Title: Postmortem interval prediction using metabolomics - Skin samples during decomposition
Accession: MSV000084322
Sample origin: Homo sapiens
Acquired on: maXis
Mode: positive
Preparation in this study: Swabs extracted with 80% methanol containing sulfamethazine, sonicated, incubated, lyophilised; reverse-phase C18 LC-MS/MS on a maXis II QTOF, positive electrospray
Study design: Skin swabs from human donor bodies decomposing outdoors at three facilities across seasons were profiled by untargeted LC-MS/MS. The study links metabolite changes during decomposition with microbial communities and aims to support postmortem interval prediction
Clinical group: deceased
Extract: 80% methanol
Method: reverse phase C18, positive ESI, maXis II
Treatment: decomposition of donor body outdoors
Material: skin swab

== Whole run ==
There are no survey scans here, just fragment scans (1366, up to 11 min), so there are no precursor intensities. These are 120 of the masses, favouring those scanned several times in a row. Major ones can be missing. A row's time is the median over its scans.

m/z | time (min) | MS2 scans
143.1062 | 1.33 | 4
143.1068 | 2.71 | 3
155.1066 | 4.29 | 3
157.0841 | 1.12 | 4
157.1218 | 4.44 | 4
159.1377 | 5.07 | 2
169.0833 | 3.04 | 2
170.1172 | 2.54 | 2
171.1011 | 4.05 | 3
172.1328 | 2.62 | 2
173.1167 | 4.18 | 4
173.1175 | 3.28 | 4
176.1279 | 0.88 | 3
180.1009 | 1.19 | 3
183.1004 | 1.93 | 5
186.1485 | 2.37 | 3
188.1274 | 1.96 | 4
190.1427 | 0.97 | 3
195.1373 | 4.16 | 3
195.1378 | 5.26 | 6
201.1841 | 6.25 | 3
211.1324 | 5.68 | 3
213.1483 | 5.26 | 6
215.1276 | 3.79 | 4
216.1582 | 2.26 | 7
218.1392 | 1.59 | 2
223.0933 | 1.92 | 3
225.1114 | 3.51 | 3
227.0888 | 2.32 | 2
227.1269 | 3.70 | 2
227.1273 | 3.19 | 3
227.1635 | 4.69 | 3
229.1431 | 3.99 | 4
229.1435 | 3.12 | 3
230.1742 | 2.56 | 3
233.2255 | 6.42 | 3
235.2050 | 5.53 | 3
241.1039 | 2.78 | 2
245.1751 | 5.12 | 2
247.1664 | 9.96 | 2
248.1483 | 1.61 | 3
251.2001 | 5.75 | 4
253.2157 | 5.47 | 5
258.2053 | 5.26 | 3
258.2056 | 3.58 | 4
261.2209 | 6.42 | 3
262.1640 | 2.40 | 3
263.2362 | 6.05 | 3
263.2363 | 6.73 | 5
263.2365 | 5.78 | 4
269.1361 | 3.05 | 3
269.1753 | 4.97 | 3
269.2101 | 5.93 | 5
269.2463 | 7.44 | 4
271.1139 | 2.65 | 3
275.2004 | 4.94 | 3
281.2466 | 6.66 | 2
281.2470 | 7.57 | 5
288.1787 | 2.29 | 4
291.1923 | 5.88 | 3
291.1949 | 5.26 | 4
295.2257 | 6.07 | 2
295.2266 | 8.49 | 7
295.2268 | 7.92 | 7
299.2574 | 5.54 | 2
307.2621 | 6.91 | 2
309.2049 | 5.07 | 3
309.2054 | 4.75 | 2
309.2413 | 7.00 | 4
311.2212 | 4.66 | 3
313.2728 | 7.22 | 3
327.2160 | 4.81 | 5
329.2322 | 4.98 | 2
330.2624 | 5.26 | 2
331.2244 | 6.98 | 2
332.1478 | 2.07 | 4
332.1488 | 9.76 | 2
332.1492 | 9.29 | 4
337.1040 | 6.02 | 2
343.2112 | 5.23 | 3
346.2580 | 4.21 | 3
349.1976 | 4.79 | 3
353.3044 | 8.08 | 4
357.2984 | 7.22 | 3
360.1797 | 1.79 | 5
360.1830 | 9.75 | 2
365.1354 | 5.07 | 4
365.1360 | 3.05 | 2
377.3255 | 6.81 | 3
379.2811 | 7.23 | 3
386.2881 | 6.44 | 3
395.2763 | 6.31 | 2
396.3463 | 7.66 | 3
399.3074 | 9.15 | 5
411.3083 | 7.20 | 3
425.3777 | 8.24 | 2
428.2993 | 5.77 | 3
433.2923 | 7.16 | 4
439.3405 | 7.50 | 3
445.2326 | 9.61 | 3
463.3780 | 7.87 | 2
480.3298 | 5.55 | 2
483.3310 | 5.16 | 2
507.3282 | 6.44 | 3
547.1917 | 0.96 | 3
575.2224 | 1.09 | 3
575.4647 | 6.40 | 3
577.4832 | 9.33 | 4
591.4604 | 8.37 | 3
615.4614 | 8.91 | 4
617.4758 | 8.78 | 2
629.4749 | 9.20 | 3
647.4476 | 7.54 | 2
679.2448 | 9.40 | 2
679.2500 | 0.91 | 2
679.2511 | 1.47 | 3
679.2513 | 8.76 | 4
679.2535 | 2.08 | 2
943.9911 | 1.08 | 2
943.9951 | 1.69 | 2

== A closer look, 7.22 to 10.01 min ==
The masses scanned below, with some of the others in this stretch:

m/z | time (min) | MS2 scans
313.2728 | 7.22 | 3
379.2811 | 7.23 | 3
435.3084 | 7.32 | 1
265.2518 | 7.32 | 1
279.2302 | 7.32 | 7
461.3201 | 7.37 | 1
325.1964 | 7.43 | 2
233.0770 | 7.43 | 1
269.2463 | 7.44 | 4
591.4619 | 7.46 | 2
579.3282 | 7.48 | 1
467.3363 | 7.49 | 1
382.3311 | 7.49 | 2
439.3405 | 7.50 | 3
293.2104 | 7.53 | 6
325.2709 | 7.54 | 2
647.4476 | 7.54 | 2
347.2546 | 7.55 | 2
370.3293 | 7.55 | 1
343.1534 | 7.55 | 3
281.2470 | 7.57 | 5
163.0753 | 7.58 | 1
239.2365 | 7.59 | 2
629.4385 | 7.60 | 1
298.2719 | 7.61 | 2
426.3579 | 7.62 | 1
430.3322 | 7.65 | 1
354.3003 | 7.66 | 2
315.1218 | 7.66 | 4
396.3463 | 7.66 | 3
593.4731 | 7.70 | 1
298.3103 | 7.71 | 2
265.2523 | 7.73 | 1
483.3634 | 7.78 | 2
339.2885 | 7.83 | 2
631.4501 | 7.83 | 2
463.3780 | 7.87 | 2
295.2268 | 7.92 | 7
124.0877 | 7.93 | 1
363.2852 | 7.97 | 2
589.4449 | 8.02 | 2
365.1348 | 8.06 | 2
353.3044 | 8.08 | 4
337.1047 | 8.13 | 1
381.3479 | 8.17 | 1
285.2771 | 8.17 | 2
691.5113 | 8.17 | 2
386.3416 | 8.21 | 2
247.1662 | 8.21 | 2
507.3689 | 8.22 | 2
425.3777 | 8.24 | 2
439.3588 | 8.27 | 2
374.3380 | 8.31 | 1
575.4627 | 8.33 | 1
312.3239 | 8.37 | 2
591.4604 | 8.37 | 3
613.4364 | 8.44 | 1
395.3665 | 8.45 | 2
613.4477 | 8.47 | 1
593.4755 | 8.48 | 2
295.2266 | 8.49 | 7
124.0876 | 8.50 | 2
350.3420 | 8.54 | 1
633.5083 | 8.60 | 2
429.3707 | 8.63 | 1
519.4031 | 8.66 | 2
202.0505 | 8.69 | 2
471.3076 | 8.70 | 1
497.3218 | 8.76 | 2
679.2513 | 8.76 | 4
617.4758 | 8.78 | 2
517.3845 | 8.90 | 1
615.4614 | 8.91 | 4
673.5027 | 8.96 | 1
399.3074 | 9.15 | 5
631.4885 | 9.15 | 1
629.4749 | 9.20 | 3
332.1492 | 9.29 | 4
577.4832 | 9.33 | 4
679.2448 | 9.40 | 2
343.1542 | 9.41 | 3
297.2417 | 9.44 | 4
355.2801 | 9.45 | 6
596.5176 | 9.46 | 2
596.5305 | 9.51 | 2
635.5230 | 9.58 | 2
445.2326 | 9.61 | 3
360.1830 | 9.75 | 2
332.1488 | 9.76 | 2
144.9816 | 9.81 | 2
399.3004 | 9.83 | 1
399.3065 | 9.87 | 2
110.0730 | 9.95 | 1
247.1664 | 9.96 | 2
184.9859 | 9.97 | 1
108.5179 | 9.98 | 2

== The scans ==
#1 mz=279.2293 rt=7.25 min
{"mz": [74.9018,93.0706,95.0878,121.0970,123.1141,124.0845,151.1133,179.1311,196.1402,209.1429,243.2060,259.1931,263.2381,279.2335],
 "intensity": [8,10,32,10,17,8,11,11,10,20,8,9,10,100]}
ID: Ion formula probably C18H31O2+. This scan alone may not settle the call.

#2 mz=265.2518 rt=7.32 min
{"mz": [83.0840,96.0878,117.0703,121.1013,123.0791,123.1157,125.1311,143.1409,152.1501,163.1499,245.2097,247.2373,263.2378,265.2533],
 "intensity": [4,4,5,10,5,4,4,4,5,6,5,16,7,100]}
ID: Ion formula C18H33O+; adduct and structure open.

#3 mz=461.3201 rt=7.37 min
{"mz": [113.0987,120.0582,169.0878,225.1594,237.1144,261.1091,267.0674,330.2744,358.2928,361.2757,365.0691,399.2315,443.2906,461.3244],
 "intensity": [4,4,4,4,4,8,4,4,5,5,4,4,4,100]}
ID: Ion formula probably C28H45O5+. This scan alone may not settle the call.

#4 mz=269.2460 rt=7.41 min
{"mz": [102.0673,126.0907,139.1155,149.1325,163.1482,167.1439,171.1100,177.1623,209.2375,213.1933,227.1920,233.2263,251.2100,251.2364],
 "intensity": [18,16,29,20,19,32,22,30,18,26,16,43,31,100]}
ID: Ion formula C17H33O2+; adduct and structure open. Some main peaks are unassigned, so the spectrum may be mixed.

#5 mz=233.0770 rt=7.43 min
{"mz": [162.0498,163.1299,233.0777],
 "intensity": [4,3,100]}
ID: Ion formula C11H14NaO4+; adduct and structure open. This ion alone may not settle the call.

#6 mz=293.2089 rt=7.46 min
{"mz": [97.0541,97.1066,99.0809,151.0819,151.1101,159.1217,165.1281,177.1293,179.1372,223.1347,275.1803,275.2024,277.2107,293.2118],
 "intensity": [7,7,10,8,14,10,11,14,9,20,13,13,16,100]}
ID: Ion formula probably C18H29O3+. This scan alone may not settle the call.

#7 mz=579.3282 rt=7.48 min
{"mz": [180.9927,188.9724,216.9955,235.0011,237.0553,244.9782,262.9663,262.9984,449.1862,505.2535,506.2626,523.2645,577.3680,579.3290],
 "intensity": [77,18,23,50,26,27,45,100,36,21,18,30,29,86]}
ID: Ion formula probably C28H52O10P+. This scan alone may not settle the call.

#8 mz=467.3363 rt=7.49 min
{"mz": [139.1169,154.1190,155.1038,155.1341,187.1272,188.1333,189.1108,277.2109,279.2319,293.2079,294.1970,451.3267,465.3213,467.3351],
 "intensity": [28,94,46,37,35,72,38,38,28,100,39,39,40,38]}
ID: Formula: undetermined. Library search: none.

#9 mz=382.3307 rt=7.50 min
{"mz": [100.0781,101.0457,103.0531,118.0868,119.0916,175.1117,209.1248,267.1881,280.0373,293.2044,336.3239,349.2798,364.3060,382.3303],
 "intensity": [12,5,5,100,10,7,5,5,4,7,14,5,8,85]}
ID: Tentatively the lipid FA 18:1 amide of valine (C23H43NO3, [M+H]+). Confidence 0.57.
Fragment ions:
- 382.3303: C23H44NO3+ (precursor)
- 336.3239: C22H42NO+ (CH2O2 lost)
- 175.1117: C12H15O+
- 118.0868: C5H12NO2+
- 103.0531: C8H7+

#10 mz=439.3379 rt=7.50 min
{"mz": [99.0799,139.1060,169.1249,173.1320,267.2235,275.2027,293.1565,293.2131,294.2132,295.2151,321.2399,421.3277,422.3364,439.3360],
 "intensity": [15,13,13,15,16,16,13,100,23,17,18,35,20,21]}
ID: Neutral losses: H2O to 421.3277. Formula: undetermined. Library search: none.

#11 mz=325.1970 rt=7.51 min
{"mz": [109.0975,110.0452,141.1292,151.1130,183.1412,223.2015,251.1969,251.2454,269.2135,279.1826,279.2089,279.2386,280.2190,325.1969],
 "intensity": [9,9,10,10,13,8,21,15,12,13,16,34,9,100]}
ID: Neutral losses: C2H2O3 to 251.1969. Low-mass fragments fit 141.1292 C9H17O+. Formula: undetermined. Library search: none.

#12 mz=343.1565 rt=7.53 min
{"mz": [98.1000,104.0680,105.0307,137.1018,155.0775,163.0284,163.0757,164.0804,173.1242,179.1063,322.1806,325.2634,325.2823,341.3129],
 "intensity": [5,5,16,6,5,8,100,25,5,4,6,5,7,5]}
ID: Tentatively Di(propylene glycol) dibenzoate, CC(COCC(C)OC(=O)c1ccccc1)OC(=O)c1ccccc1 (C20H22O5, [M+H]+). This scan alone may not settle the call. Confidence 0.53.
Fragment ions:
- 179.1063: C11H15O2+ (C9H8O3 lost)
- 163.0757: C10H11O2+ (C10H12O3 lost)
Possible structures for C20H22O5 [M+H]+ (probability):
- Di(propylene glycol) dibenzoate, CC(COCC(C)OC(=O)c1ccccc1)OC(=O)c1ccccc1 53%
- 2-(2-benzoyloxypropoxy)propyl benzoate, CC(COC(=O)c1ccccc1)OCC(C)OC(=O)c1ccccc1 9%
- 3-(3-benzoyloxypropoxy)propyl benzoate, O=C(OCCCOCCCOC(=O)c1ccccc1)c1ccccc1 8%
- 2-(1-benzoyloxypropan-2-yloxy)propyl benzoate, CC(COC(=O)c1ccccc1)OC(C)COC(=O)c1ccccc1 7%
- other 23%

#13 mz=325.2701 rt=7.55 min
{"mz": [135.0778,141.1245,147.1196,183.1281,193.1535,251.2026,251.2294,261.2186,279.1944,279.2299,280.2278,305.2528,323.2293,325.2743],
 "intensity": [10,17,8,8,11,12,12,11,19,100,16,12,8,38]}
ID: Ion formula probably C20H37O3+. This scan alone may not settle the call. Confidence 0.74.
Fragment ions:
- 325.2743: C20H37O3+ (precursor)
- 279.2299: C18H31O2+ (C2H6O lost)
- 261.2186: C18H29O+
- 251.2026: C16H27O2+ (C4H10O lost)

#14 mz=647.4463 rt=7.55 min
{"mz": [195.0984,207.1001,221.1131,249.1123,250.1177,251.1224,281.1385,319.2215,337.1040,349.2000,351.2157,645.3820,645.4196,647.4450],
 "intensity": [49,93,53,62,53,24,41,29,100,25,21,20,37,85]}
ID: C36H64NaO8+; most likely C36H64O8 as [M+Na]+. No structure assigned. This scan alone may not settle the call. Confidence 0.75.
Fragment ions:
- 647.4450: C36H64NaO8+ (precursor)
- 319.2215: C18H32NaO3+
- 221.1131: C11H18NaO3+
- 195.0984: C9H16NaO3+

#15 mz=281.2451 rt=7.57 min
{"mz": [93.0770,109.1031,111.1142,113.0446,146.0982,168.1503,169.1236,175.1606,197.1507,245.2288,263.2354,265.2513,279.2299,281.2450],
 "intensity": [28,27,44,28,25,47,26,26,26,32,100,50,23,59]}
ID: Ion formula probably C18H33O2+. Some main peaks are unassigned, so the spectrum may be mixed.

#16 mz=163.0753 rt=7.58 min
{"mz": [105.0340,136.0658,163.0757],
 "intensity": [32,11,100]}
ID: Ion formula C10H11O2+; adduct and structure open. This scan alone may not settle the call. Confidence 0.98.
Fragment ions:
- 163.0757: C10H11O2+ (precursor)
- 105.0340: C7H5O+ (C3H6O lost)
Possible structures for C10H10O2 [M+H]+ (probability):
- Benzoylacetone, CC(=O)CC(=O)c1ccccc1 26%
- Allyl benzoate, C=CCOC(=O)c1ccccc1 18%
- other 56%

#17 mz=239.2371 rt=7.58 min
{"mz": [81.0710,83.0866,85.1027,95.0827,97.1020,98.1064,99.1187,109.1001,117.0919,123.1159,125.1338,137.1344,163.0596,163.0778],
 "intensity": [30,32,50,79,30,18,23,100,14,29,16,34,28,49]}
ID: C16H31O+; most likely C16H32O2 as [M+H-H2O]+. No structure assigned. Confidence 0.89. Likely class: Fatty Acyls. This scan alone may not settle the call.
Fragment ions:
- 125.1338: C9H17+ (C7H14O lost)
- 123.1159: C9H15+ (C7H16O lost)
- 109.1001: C8H13+ (C8H18O lost)
- 97.1020: C7H13+ (C9H18O lost)
- 85.1027: C6H13+ (C10H18O lost)
- 83.0866: C6H11+ (C10H20O lost)
- 81.0710: C6H9+ (C10H22O lost)

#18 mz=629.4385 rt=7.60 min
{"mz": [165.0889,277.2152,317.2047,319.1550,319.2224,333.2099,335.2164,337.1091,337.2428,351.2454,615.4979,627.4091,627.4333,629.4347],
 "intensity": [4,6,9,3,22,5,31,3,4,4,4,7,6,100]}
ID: Ion formula probably C36H62NaO7+. This ion alone may not settle the call. Confidence 0.56.
Fragment ions:
- 629.4347: C36H62NaO7+ (precursor)
- 335.2164: C18H32NaO4+
- 333.2099: C20H29O4+
- 319.2224: C18H32NaO3+
- 165.0889: C8H14NaO2+

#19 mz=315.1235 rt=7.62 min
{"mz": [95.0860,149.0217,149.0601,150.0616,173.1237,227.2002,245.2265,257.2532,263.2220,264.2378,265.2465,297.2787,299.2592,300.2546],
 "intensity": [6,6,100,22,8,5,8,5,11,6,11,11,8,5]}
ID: Likely Diethylene glycol dibenzoate, O=C(OCCOCCOC(=O)c1ccccc1)c1ccccc1 (C18H18O5, [M+H]+). This scan alone may not settle the call. Confidence 0.81.
Fragment ions:
- 149.0601: C9H9O2+ (*CCOC(=O)c1ccccc1)
- 149.0217: C8H5O3+ (C10H14O2 lost)
- 95.0860: C7H11+
Possible structures for C18H18O5 [M+H]+ (probability):
- Diethylene glycol dibenzoate, O=C(OCCOCCOC(=O)c1ccccc1)c1ccccc1 81%
- other 19%

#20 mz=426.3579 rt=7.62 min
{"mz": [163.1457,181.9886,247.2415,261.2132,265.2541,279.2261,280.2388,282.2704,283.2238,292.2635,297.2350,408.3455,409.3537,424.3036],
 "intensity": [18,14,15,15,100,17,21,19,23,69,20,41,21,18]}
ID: Ion formula probably C25H48NO4+. Confidence 0.79.
Fragment ions:
- 408.3455: C25H46NO3+ (H2O lost)
- 292.2635: C19H34NO+ (C6H14O3 lost)
- 283.2238: C17H31O3+ (C8H17NO lost)
- 265.2541: C18H33O+ (C7H15NO3 lost)
- 247.2415: C18H31+ (C7H17NO4 lost)

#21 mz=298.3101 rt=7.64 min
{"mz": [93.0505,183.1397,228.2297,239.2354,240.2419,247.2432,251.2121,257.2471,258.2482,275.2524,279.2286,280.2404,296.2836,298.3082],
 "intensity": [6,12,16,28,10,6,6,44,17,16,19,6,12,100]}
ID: Ion formula probably C19H40NO+. Some main peaks are unassigned, so the spectrum may be mixed.

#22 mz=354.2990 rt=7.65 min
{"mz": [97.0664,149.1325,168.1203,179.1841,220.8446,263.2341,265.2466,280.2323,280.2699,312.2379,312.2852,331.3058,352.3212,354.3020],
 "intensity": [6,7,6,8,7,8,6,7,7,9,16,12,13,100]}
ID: Neutral losses: C3H9NO2 to 263.2341. Low-mass fragments fit 97.0664 C6H9O+. Formula: undetermined. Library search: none.

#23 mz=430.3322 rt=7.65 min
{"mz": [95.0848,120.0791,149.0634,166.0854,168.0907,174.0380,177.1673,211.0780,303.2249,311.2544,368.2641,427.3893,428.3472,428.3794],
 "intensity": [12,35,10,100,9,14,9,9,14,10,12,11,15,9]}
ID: Ion formula probably C27H44NO3+. Confidence 0.80.
Fragment ions:
- 166.0854: C9H12NO2+
- 120.0791: C8H10N+
- 95.0848: C7H11+

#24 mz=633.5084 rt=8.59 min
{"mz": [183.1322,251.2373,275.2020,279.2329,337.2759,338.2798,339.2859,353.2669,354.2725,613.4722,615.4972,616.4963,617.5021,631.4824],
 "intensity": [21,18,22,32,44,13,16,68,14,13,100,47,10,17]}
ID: Ion formula C39H69O6+; adduct and structure open. Confidence 0.91.
Fragment ions:
- 615.4972: C39H67O5+ (H2O lost)
- 353.2669: C21H37O4+
- 339.2859: C21H39O3+
- 337.2759: C21H37O3+
- 279.2329: C18H31O2+
- 275.2020: C18H27O2+
- 251.2373: C17H31O+

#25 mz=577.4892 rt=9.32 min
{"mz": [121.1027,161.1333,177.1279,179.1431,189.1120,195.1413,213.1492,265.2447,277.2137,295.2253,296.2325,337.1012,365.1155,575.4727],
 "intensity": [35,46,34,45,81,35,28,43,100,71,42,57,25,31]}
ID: Low-mass fragments fit 121.1027 C9H13+. Formula: undetermined. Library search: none.

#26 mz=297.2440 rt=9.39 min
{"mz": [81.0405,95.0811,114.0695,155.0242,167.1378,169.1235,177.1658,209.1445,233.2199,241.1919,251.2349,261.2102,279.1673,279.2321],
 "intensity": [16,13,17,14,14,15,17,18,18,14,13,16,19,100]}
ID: Ion formula probably C18H33O3+. Some main peaks are unassigned, so the spectrum may be mixed.

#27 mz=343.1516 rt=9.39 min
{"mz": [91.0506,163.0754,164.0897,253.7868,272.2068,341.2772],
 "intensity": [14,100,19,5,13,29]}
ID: Tentatively Di(propylene glycol) dibenzoate, CC(COCC(C)OC(=O)c1ccccc1)OC(=O)c1ccccc1 (C20H22O5, [M+H]+). Confidence 0.65.
Fragment ions:
- 163.0754: C10H11O2+ (C10H12O3 lost)
Possible structures for C20H22O5 [M+H]+ (probability):
- Di(propylene glycol) dibenzoate, CC(COCC(C)OC(=O)c1ccccc1)OC(=O)c1ccccc1 65%
- other 35%

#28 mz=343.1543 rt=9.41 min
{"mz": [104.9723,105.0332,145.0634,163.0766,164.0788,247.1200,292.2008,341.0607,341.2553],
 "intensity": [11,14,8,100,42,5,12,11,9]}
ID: Likely Di(propylene glycol) dibenzoate, CC(COCC(C)OC(=O)c1ccccc1)OC(=O)c1ccccc1 (C20H22O5, [M+H]+). This scan alone may not settle the call. Confidence 0.76.
Fragment ions:
- 163.0766: C10H11O2+ (*CC(C)OC(=O)c1ccccc1)
- 145.0634: C10H9O+ (C10H14O4 lost)
- 105.0332: C7H5O+ benzoyl
Possible structures for C20H22O5 [M+H]+ (probability):
- Di(propylene glycol) dibenzoate, CC(COCC(C)OC(=O)c1ccccc1)OC(=O)c1ccccc1 76%
- 2-(2-benzoyloxypropoxy)propyl benzoate, CC(COC(=O)c1ccccc1)OCC(C)OC(=O)c1ccccc1 3%
- other 21%

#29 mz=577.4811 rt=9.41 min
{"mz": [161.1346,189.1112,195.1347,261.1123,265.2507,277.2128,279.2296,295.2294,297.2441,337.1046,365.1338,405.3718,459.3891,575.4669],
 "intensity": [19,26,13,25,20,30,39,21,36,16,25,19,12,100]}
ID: Ion formula probably C36H65O5+.

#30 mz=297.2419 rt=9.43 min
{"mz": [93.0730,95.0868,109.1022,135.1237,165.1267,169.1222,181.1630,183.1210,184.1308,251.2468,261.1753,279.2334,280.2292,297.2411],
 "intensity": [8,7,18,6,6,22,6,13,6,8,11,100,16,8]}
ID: C18H33O3+; most likely C18H32O3 as [M+H]+. No structure assigned. Confidence 0.78.
Fragment ions:
- 297.2411: C18H33O3+ (precursor)
- 279.2334: C18H31O2+ (H2O lost)
- 169.1222: C10H17O2+ (C8H16O lost)
- 165.1267: C11H17O+ (C7H16O2 lost)
- 109.1022: C8H13+ (C10H20O3 lost)
- 95.0868: C7H11+

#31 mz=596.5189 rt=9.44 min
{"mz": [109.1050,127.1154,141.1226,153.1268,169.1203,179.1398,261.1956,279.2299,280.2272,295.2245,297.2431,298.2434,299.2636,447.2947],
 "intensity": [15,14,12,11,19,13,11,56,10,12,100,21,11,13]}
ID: Ion formula probably C36H70NO5+.
Fragment ions:
- 297.2431: C18H33O3+
- 295.2245: C18H31O3+
- 280.2272: C17H30NO2+
- 279.2299: C18H31O2+
- 153.1268: C10H17O+

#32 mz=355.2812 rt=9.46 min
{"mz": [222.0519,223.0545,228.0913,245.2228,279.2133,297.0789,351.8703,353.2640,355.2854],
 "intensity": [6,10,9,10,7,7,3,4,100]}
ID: Ion formula probably C21H39O4+. This scan alone may not settle the call.

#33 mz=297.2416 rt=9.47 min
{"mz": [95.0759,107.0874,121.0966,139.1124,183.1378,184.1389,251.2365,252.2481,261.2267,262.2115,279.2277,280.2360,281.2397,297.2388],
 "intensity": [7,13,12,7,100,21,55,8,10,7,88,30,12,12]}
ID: C18H33O3+; most likely C18H32O3 as [M+H]+. No structure assigned.

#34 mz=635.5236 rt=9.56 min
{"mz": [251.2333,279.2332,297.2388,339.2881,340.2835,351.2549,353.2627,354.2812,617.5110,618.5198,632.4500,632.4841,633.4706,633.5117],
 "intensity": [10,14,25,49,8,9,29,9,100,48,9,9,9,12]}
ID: Ion formula C39H71O6+; adduct and structure open. Confidence 0.90.
Fragment ions:
- 617.5110: C39H69O5+ (H2O lost)
- 351.2549: C21H35O4+
- 339.2881: C21H39O3+
- 279.2332: C18H31O2+

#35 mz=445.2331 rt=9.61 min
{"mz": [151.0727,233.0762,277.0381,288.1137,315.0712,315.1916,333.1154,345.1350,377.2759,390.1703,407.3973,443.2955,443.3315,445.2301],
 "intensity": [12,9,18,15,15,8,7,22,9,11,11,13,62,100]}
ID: Ion formula probably C20H39NaO7P+. This scan alone may not settle the call.

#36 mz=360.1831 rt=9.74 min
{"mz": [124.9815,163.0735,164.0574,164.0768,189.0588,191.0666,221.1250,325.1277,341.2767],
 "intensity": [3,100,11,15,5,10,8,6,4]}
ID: Ion formula probably C20H26NO5+. This scan alone may not settle the call. Some main peaks are unassigned, so the spectrum may be mixed.

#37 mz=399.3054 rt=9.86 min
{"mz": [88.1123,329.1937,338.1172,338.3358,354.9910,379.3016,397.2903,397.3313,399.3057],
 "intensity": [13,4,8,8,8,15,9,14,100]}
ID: Neutral losses: HF to 379.3016. Low-mass fragments fit 88.1123 C5H14N+. Formula: undetermined. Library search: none.

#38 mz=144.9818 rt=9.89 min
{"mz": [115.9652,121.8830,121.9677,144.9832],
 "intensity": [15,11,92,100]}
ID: Ion formula probably C5H2N2NaS+. This scan alone may not settle the call.

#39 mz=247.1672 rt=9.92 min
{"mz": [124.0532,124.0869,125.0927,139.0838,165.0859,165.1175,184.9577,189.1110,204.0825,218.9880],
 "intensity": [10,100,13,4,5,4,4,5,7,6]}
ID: Ion formula probably C16H23O2+. Confidence 0.54.

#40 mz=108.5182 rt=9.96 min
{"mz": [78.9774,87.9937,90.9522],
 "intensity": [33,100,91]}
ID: Likely inorganic or metal-containing ion. This scan alone may not settle the call. Confidence 0.77.

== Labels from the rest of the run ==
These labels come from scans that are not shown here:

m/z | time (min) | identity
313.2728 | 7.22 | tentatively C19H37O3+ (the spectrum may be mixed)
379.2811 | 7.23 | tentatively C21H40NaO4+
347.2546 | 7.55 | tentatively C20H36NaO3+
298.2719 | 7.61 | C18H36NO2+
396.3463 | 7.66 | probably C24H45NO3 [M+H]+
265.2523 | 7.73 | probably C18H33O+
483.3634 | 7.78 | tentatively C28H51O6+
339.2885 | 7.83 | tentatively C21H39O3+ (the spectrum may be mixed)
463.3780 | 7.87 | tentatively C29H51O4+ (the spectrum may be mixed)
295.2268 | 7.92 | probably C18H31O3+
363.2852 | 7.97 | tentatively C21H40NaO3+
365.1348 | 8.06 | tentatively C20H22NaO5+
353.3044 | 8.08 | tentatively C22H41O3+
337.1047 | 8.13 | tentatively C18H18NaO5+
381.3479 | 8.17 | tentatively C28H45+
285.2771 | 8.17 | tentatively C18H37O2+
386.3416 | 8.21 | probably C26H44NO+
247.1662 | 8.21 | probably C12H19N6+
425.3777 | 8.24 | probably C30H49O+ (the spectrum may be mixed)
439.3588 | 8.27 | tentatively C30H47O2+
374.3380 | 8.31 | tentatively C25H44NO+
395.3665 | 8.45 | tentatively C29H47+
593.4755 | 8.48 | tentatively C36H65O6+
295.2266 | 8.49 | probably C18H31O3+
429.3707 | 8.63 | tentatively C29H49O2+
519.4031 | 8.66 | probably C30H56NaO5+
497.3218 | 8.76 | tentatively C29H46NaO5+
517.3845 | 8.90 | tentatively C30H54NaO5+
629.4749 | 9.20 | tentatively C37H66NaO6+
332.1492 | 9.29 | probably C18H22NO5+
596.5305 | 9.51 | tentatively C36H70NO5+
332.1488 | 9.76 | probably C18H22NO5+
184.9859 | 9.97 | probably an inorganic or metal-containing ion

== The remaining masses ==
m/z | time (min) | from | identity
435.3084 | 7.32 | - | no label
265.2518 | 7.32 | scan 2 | probably C18H33O+
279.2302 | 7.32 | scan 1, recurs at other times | tentatively C18H31O2+ (perhaps background, or a peak's tail)
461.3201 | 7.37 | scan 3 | tentatively C28H45O5+
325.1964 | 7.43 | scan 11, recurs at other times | no label (perhaps background, or a peak's tail)
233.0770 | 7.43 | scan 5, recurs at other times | probably C11H14NaO4+ (perhaps background, or a peak's tail)
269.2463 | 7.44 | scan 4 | probably C17H33O2+ (the spectrum may be mixed)
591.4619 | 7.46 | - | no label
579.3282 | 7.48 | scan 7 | tentatively C28H52O10P+
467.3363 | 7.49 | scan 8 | no label
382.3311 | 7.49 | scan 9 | tentatively FA 18:1 amide of valine, C23H43NO3 [M+H]+
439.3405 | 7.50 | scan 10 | no label
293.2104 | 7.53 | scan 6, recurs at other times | tentatively C18H29O3+ (perhaps background, or a peak's tail)
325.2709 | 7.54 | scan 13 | tentatively C20H37O3+
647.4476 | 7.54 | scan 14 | probably C36H64O8 [M+Na]+
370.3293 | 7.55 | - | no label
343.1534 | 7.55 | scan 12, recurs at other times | tentatively Di(propylene glycol) dibenzoate, C20H22O5 [M+H]+, usually a lab contaminant (perhaps background, or a peak's tail)
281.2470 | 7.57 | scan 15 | tentatively C18H33O2+ (the spectrum may be mixed)
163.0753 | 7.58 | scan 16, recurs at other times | probably C10H11O2+ (perhaps background, or a peak's tail)
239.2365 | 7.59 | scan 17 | probably C16H32O2 [M+H-H2O]+
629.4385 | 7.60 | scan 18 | tentatively C36H62NaO7+
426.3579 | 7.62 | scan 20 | tentatively C25H48NO4+
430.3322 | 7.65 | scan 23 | tentatively C27H44NO3+
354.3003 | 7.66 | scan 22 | no label
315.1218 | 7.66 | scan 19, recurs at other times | likely Diethylene glycol dibenzoate, C18H18O5 [M+H]+, usually a lab contaminant (perhaps background, or a peak's tail)
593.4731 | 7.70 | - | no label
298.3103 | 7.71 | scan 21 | tentatively C19H40NO+ (the spectrum may be mixed)
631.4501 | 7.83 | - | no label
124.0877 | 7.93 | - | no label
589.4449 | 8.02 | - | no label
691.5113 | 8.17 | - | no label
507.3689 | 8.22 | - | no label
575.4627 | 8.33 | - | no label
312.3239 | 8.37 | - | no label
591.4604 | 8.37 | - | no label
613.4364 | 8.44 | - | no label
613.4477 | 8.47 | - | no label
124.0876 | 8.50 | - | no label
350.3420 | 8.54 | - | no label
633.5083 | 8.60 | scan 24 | C39H69O6+
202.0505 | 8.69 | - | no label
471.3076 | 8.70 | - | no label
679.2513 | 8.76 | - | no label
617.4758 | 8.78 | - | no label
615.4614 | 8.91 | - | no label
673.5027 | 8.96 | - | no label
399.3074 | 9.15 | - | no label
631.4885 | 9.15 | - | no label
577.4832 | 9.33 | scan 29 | tentatively C36H65O5+
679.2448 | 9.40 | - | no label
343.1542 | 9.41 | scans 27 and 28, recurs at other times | likely Di(propylene glycol) dibenzoate, C20H22O5 [M+H]+, usually a lab contaminant (perhaps background, or a peak's tail)
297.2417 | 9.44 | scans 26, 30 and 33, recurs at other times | probably C18H32O3 [M+H]+ (perhaps background, or a peak's tail)
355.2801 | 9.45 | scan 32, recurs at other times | tentatively C21H39O4+ (perhaps background, or a peak's tail)
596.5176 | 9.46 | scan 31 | tentatively C36H70NO5+
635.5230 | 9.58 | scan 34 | C39H71O6+
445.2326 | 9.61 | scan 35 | tentatively C20H39NaO7P+
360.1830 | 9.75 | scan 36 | tentatively C20H26NO5+ (the spectrum may be mixed)
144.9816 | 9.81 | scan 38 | tentatively C5H2N2NaS+
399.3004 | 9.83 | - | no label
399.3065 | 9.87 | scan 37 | no label
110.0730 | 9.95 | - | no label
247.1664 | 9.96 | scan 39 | tentatively C16H23O2+
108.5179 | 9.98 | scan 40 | probably an inorganic or metal-containing ion